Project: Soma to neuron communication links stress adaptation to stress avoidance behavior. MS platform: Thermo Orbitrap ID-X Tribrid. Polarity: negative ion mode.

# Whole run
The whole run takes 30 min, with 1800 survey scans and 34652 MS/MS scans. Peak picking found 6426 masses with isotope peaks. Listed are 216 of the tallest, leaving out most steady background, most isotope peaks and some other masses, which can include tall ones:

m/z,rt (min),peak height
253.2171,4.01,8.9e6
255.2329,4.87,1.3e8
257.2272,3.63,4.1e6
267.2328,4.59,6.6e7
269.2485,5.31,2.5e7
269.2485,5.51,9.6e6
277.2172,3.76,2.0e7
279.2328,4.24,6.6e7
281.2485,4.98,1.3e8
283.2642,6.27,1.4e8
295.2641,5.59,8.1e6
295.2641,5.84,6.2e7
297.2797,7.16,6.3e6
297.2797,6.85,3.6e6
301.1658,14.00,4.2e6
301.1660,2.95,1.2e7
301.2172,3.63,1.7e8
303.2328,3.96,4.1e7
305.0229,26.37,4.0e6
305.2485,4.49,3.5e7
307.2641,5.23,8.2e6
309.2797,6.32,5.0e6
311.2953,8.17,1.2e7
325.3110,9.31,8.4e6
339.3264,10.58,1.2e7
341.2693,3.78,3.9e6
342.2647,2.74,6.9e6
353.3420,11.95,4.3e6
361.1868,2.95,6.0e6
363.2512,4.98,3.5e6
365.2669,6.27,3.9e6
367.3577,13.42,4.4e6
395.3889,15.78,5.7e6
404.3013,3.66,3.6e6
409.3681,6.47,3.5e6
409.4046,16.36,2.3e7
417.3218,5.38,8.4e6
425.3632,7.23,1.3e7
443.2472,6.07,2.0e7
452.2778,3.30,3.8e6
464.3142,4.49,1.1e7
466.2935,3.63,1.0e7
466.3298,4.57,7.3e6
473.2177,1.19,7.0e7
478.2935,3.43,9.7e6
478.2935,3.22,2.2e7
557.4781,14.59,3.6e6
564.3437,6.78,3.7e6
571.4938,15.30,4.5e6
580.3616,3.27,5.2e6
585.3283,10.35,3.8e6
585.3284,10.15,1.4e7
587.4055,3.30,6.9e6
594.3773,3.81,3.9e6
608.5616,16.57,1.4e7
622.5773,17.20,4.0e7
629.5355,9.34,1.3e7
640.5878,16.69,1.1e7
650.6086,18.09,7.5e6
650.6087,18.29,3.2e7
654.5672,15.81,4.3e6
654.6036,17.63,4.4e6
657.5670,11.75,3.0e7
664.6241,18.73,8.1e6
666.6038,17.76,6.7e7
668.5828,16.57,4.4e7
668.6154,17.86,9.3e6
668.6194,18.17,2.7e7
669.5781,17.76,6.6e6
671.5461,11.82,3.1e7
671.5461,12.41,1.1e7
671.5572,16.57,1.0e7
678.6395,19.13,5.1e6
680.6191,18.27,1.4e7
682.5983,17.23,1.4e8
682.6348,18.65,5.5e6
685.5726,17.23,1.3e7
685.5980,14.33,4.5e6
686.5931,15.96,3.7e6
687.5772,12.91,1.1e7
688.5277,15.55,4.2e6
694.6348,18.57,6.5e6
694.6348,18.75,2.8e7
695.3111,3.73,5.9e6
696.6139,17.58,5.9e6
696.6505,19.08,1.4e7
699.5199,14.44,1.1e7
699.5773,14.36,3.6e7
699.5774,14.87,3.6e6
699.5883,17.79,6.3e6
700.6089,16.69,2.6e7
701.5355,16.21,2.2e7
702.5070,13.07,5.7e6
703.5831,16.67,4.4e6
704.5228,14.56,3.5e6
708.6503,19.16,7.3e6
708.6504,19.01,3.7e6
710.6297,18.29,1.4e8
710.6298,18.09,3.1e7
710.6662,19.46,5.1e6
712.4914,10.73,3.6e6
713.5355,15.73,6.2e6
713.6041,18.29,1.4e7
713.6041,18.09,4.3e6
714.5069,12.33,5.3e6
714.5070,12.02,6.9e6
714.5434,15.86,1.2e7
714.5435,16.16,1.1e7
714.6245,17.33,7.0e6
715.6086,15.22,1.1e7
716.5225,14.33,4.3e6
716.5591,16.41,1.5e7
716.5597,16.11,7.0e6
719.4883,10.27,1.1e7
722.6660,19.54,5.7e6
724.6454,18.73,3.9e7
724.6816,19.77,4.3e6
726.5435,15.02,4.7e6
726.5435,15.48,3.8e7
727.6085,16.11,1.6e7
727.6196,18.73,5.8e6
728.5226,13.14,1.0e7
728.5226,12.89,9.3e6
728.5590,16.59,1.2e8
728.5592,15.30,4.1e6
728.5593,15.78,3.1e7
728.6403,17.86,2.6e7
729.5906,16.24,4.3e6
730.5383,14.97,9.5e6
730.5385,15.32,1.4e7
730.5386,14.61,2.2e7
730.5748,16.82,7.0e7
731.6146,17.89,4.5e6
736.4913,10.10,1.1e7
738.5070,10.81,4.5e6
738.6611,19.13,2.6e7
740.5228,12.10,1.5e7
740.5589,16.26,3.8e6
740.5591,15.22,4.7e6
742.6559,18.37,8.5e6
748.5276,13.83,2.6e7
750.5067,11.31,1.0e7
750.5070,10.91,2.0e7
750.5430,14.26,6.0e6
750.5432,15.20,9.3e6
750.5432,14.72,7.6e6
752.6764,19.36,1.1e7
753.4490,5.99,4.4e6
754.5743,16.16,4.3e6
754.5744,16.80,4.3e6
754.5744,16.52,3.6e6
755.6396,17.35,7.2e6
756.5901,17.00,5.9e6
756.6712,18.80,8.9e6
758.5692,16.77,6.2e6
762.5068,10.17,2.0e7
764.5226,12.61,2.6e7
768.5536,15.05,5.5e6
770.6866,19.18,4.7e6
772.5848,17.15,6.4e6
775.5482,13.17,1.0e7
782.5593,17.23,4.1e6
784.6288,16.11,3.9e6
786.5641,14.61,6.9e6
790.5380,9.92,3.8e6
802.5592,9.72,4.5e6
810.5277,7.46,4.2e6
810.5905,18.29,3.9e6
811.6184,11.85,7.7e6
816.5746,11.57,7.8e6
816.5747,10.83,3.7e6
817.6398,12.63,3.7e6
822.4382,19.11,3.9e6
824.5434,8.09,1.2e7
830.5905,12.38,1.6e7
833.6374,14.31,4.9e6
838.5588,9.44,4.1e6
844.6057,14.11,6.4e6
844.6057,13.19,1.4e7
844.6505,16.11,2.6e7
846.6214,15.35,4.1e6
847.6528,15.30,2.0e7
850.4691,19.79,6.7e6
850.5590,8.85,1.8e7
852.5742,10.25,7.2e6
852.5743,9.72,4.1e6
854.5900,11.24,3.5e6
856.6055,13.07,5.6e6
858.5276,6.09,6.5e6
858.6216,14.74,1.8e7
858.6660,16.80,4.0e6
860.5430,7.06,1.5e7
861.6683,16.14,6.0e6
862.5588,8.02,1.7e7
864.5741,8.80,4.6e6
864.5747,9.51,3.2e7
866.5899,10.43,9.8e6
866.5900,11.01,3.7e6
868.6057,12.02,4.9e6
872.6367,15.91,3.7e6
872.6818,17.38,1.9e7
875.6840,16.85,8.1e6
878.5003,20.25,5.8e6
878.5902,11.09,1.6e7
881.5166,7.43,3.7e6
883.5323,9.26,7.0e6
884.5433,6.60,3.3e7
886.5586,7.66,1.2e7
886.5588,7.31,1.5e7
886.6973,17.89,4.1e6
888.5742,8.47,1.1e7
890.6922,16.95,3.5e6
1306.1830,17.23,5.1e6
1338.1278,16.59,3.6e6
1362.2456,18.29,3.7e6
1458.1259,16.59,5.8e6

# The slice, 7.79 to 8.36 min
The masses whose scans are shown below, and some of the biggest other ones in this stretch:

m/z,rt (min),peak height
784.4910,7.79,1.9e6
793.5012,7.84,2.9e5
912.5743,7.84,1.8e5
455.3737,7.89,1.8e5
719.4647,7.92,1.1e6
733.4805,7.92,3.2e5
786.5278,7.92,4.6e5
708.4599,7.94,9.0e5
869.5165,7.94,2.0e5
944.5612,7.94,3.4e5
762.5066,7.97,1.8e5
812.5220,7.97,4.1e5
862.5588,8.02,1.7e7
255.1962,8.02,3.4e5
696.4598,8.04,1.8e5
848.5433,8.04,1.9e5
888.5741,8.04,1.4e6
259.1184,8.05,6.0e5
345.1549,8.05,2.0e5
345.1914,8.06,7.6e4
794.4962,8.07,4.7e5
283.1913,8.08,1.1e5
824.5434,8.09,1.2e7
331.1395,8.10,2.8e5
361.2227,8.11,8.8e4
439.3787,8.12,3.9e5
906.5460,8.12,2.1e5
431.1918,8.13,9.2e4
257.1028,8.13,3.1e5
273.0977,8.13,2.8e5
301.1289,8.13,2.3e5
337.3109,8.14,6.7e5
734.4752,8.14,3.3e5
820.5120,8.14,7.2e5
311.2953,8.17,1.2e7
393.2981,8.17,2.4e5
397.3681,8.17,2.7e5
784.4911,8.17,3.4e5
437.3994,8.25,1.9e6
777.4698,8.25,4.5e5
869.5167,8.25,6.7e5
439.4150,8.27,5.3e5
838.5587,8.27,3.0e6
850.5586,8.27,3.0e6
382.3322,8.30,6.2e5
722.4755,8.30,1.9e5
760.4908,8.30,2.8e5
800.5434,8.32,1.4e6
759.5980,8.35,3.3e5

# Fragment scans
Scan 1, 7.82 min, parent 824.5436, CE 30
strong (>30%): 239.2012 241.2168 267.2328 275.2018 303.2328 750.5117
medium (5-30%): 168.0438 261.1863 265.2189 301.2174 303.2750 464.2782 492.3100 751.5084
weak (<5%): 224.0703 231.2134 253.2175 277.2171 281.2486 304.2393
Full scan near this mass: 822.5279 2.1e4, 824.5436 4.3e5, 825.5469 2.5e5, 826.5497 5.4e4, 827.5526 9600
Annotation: phosphatidylcholine; PC 35:5; C43H76NO8P; [M+CH3COO]-.
Peaks: 492.3100 C24H47NO7P-; 464.2782 C22H43NO7P-; 303.2328 C20H31O2-; 301.2174 C20H29O2-; 281.2486 C18H33O2-; 277.2171 C18H29O2-; 275.2018 C18H27O2-; 267.2328 C17H31O2-; 261.1863 C17H25O2-; 253.2175 C16H29O2-; 241.2168 C15H29O2-; 239.2012 C15H27O2-; 168.0438 C4H11NO4P-

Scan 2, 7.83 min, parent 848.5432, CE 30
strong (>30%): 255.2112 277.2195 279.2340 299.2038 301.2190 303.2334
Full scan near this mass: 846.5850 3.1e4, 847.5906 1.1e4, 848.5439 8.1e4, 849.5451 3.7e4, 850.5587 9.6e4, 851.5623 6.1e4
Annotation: Likely the lipid PC 38:7 (C46H78NO8P, [M+HCOO]-). This scan alone may not settle the call. Estimated probability 0.87.
Peaks: 303.2334 C20H31O2-; 255.2112 C19H27-

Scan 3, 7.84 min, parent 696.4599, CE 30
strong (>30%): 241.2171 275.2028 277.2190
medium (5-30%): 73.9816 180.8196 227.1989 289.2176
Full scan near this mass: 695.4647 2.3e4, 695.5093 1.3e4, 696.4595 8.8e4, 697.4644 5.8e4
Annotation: Likely formula C38H68NO8P ([M-H]-, ion C38H67NO8P-). Estimated probability 0.96. Likely class: Glycerophospholipids.
Peaks: 289.2176 C19H29O2-; 241.2171 C15H29O2-

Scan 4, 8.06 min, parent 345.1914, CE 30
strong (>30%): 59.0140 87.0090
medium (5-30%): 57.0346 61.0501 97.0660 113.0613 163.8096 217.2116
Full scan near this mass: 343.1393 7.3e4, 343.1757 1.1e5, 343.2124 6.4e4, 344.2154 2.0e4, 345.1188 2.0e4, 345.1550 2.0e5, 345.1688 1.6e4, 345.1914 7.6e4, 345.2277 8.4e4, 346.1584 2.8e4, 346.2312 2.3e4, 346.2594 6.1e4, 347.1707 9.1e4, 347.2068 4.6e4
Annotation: Ion formula C17H29O7-; adduct and structure open. Estimated probability 0.98.
Peaks: 113.0613 C6H9O2-; 97.0660 C6H9O-; 87.0090 C3H3O3-; 59.0140 C2H3O2-; 57.0346 C3H5O-

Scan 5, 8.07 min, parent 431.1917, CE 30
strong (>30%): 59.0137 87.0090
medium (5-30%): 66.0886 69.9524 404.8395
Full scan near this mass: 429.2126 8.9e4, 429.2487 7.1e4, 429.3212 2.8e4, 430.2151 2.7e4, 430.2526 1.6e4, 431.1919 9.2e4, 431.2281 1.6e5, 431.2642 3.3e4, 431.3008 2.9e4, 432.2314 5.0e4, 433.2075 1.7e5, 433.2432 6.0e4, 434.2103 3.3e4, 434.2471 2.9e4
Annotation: Ion formula C20H31O10-; adduct and structure open. Estimated probability 0.90.
Peaks: 87.0090 C3H3O3-; 59.0137 C2H3O2-

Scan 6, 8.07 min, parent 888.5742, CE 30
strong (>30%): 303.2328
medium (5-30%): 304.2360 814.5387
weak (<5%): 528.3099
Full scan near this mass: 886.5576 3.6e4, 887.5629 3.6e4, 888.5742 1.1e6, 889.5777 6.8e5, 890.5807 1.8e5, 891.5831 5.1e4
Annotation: Level 3: PC 20:4_20:4 | C48H80NO8P | [M+CH3COO]-. Chain lengths come from the fragments; sn-positions and double-bond positions are open.
Peaks: 814.5387 C47H77NO8P- loss of C3H6O2; 528.3099 C27H47NO7P-; 303.2328 C20H31O2-

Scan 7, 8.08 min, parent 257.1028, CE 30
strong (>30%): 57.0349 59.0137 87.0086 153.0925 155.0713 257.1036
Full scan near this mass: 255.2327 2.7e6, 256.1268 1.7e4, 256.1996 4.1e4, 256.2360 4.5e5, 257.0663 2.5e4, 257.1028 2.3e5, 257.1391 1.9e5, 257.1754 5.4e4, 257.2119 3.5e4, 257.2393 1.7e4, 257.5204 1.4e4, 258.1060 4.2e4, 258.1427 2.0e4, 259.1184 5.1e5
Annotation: Ion formula C12H17O6-; adduct and structure open. Estimated probability 0.99.
Peaks: 257.1036 C12H17O6- precursor; 155.0713 C8H11O3- loss of C4H6O3; 153.0925 C9H13O2- loss of C3H4O4; 87.0086 C3H3O3- loss of C9H14O3; 59.0137 C2H3O2- loss of C10H14O4; 57.0349 C3H5O-

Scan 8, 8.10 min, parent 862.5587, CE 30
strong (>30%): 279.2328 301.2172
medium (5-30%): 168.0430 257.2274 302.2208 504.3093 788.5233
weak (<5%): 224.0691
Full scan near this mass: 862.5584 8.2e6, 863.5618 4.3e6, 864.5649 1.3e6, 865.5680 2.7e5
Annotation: Fragments are those of a phosphatidylcholine. Mass fits PC 18:2_20:5, C46H78NO8P, as [M+CH3COO]-.
Peaks: 788.5233 C45H75NO8P- loss of C3H6O2; 504.3093 C25H47NO7P-; 301.2172 C20H29O2-; 279.2328 C18H31O2-; 257.2274 C19H29-; 224.0691 C7H15NO5P-; 168.0430 C4H11NO4P-

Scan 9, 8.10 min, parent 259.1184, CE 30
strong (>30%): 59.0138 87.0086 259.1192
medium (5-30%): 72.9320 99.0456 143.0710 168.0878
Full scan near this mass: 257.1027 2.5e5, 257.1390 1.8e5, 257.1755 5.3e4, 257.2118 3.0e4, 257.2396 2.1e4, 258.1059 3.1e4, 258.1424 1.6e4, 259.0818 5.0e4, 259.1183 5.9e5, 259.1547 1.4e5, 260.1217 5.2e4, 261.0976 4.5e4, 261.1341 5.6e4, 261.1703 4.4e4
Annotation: Ion formula C12H19O6-; adduct and structure open. Estimated probability 1.00.
Peaks: 259.1192 C12H19O6- precursor; 143.0710 C7H11O3- loss of C5H8O3; 99.0456 C5H7O2- loss of C7H12O4; 87.0086 C3H3O3- loss of C9H16O3; 59.0138 C2H3O2-

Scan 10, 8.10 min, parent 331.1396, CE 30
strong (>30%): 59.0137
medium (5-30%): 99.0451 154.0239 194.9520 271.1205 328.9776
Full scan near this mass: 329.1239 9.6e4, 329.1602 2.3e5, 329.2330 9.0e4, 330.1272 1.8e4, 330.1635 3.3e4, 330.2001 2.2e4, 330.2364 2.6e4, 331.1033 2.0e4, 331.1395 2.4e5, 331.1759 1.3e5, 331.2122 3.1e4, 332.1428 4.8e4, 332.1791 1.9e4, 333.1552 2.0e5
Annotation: Ion formula C15H23O8-; adduct and structure open. Estimated probability 1.00.
Peaks: 99.0451 C5H7O2-; 59.0137 C2H3O2-

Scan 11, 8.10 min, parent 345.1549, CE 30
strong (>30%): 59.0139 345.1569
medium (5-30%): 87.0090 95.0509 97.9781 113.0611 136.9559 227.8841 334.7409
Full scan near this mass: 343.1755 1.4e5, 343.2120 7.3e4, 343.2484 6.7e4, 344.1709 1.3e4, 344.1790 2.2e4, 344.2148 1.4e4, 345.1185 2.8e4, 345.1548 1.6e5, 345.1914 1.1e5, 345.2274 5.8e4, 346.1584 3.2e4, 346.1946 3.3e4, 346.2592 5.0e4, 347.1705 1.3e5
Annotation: Ion formula C16H25O8-; adduct and structure open. Estimated probability 0.97.
Peaks: 345.1569 C16H25O8- precursor; 113.0611 C6H9O2-; 95.0509 C6H7O-; 87.0090 C3H3O3-; 59.0139 C2H3O2-

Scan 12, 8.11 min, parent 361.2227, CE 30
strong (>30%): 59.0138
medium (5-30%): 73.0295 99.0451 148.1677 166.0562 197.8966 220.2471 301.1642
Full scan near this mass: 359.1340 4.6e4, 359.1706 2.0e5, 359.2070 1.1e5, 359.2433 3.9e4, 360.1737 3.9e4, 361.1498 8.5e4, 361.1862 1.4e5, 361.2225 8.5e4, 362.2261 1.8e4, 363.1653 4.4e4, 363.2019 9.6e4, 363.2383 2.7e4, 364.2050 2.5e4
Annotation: Ion formula C18H33O7-; adduct and structure open. Estimated probability 0.98.
Peaks: 99.0451 C5H7O2-; 73.0295 C3H5O2-; 59.0138 C2H3O2-

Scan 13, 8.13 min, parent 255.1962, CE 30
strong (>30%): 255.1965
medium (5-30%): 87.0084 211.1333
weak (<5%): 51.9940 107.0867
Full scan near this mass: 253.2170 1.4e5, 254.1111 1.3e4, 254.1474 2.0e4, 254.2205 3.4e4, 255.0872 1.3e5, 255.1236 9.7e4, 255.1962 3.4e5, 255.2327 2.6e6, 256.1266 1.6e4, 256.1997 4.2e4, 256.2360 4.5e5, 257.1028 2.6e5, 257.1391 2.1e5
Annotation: Ion formula C15H27O3-; adduct and structure open. Estimated probability 0.97.
Peaks: 255.1965 C15H27O3- precursor; 211.1333 C12H19O3- loss of C3H8; 107.0867 C8H11- loss of C7H16O3; 87.0084 C3H3O3- loss of C12H24

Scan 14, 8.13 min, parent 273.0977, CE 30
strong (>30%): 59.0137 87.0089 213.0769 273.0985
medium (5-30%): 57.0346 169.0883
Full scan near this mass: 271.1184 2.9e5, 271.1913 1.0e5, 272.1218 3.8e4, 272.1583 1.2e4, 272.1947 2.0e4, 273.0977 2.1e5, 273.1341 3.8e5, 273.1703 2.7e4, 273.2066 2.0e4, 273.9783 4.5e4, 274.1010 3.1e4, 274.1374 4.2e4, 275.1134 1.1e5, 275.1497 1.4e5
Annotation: Ion formula C12H17O7-; adduct and structure open. Estimated probability 0.99.
Peaks: 273.0985 C12H17O7- precursor; 213.0769 C10H13O5- loss of C2H4O2; 87.0089 C3H3O3- loss of C9H14O4; 59.0137 C2H3O2-; 57.0346 C3H5O-

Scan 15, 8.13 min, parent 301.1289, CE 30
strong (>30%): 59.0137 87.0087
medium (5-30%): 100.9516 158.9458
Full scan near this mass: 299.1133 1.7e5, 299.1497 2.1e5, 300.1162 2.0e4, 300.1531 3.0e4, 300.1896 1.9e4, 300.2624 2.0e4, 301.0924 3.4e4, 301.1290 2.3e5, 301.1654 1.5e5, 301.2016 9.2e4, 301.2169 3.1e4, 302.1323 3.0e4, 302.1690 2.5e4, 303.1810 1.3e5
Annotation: Ion formula C14H21O7-; adduct and structure open. Estimated probability 0.92.
Peaks: 87.0087 C3H3O3-; 59.0137 C2H3O2-

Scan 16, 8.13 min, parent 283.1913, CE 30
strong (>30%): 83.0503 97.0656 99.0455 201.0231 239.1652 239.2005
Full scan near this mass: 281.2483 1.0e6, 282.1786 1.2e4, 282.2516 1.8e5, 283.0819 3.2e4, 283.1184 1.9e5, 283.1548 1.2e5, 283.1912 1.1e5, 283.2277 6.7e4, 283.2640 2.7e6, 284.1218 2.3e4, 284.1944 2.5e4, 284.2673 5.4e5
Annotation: Ion formula C16H27O4-; adduct and structure open. Estimated probability 0.97.
Peaks: 239.1652 C14H23O3- loss of C2H4O; 99.0455 C5H7O2- loss of C11H20O2; 97.0656 C6H9O- loss of C10H18O3; 83.0503 C5H7O-

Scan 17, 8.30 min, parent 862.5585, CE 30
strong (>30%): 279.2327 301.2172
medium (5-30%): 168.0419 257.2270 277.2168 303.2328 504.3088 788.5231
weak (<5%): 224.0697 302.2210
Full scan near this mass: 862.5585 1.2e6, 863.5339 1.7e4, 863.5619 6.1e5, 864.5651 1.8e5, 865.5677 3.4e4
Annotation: PC 18:2_20:5, C46H78NO8P, [M+CH3COO]-; phosphatidylcholine by its class-specific fragments. Double-bond positions are not determined.
Peaks: 788.5231 C45H75NO8P- loss of C3H6O2; 504.3088 C25H47NO7P-; 303.2328 C20H31O2-; 301.2172 C20H29O2-; 279.2327 C18H31O2-; 277.2168 C18H29O2-; 257.2270 C19H29-; 224.0697 C7H15NO5P-

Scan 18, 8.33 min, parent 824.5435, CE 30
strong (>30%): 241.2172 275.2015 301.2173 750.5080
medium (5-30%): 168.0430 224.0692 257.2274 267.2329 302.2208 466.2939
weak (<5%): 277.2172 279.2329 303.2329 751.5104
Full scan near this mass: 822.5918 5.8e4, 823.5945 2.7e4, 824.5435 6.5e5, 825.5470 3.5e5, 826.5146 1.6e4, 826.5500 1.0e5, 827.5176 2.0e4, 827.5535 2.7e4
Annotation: The fragments point to phosphatidylcholine: PC 15:0_20:5, C43H76NO8P, [M+CH3COO]-. Double-bond positions are not determined.
Peaks: 750.5080 C42H73NO8P- loss of C3H6O2; 466.2939 C22H45NO7P-; 303.2329 C20H31O2-; 301.2173 C20H29O2-; 279.2329 C18H31O2-; 277.2172 C18H29O2-; 275.2015 C18H27O2-; 267.2329 C17H31O2-; 257.2274 C19H29-; 241.2172 C15H29O2-; 224.0692 C7H15NO5P-; 168.0430 C4H11NO4P-

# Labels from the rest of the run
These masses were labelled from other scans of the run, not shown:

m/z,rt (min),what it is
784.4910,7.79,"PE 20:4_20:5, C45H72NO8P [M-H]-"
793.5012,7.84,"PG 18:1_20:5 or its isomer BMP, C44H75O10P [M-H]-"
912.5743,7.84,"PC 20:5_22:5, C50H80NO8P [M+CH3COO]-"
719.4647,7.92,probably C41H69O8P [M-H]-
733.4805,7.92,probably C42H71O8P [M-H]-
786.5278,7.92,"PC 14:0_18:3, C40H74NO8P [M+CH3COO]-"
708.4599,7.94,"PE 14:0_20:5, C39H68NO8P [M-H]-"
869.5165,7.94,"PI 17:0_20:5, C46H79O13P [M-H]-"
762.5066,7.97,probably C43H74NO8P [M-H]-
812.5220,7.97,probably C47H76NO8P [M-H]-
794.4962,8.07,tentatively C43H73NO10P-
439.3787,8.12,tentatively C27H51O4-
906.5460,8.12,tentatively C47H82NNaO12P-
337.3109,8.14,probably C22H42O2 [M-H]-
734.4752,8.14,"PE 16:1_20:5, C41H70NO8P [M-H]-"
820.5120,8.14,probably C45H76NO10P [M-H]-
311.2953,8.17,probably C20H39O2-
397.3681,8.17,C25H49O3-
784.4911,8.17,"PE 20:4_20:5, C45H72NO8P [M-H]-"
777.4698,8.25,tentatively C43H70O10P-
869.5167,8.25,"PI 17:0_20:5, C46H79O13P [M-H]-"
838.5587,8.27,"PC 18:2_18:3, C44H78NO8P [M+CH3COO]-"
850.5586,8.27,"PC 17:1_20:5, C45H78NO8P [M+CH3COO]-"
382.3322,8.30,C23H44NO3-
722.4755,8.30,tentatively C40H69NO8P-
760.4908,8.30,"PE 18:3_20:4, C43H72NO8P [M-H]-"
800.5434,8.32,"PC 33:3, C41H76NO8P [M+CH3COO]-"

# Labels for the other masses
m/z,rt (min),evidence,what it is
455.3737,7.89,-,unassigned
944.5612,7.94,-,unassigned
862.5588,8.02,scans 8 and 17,"PC 18:2_20:5, C46H78NO8P [M+CH3COO]-"
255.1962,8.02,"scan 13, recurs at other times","C15H27O3- (perhaps background, or a peak's tail)"
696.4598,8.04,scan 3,probably C38H68NO8P [M-H]-
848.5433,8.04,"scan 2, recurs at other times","likely PC 38:7, C46H78NO8P [M+HCOO]- (perhaps background, or a peak's tail)"
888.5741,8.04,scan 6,"PC 20:4_20:4, C48H80NO8P [M+CH3COO]-"
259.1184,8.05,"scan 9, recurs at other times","C12H19O6- (perhaps background, or a peak's tail)"
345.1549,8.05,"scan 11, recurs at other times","C16H25O8- (perhaps background, or a peak's tail)"
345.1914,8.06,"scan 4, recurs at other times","C17H29O7- (perhaps background, or a peak's tail)"
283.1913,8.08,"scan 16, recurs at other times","C16H27O4- (perhaps background, or a peak's tail)"
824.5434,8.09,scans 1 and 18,"PC 35:5, C43H76NO8P [M+CH3COO]-"
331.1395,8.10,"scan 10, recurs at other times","C15H23O8- (perhaps background, or a peak's tail)"
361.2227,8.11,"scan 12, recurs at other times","C18H33O7- (perhaps background, or a peak's tail)"
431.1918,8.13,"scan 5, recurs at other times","C20H31O10- (perhaps background, or a peak's tail)"
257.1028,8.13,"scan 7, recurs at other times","C12H17O6- (perhaps background, or a peak's tail)"
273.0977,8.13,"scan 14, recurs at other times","C12H17O7- (perhaps background, or a peak's tail)"
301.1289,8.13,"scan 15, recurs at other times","C14H21O7- (perhaps background, or a peak's tail)"
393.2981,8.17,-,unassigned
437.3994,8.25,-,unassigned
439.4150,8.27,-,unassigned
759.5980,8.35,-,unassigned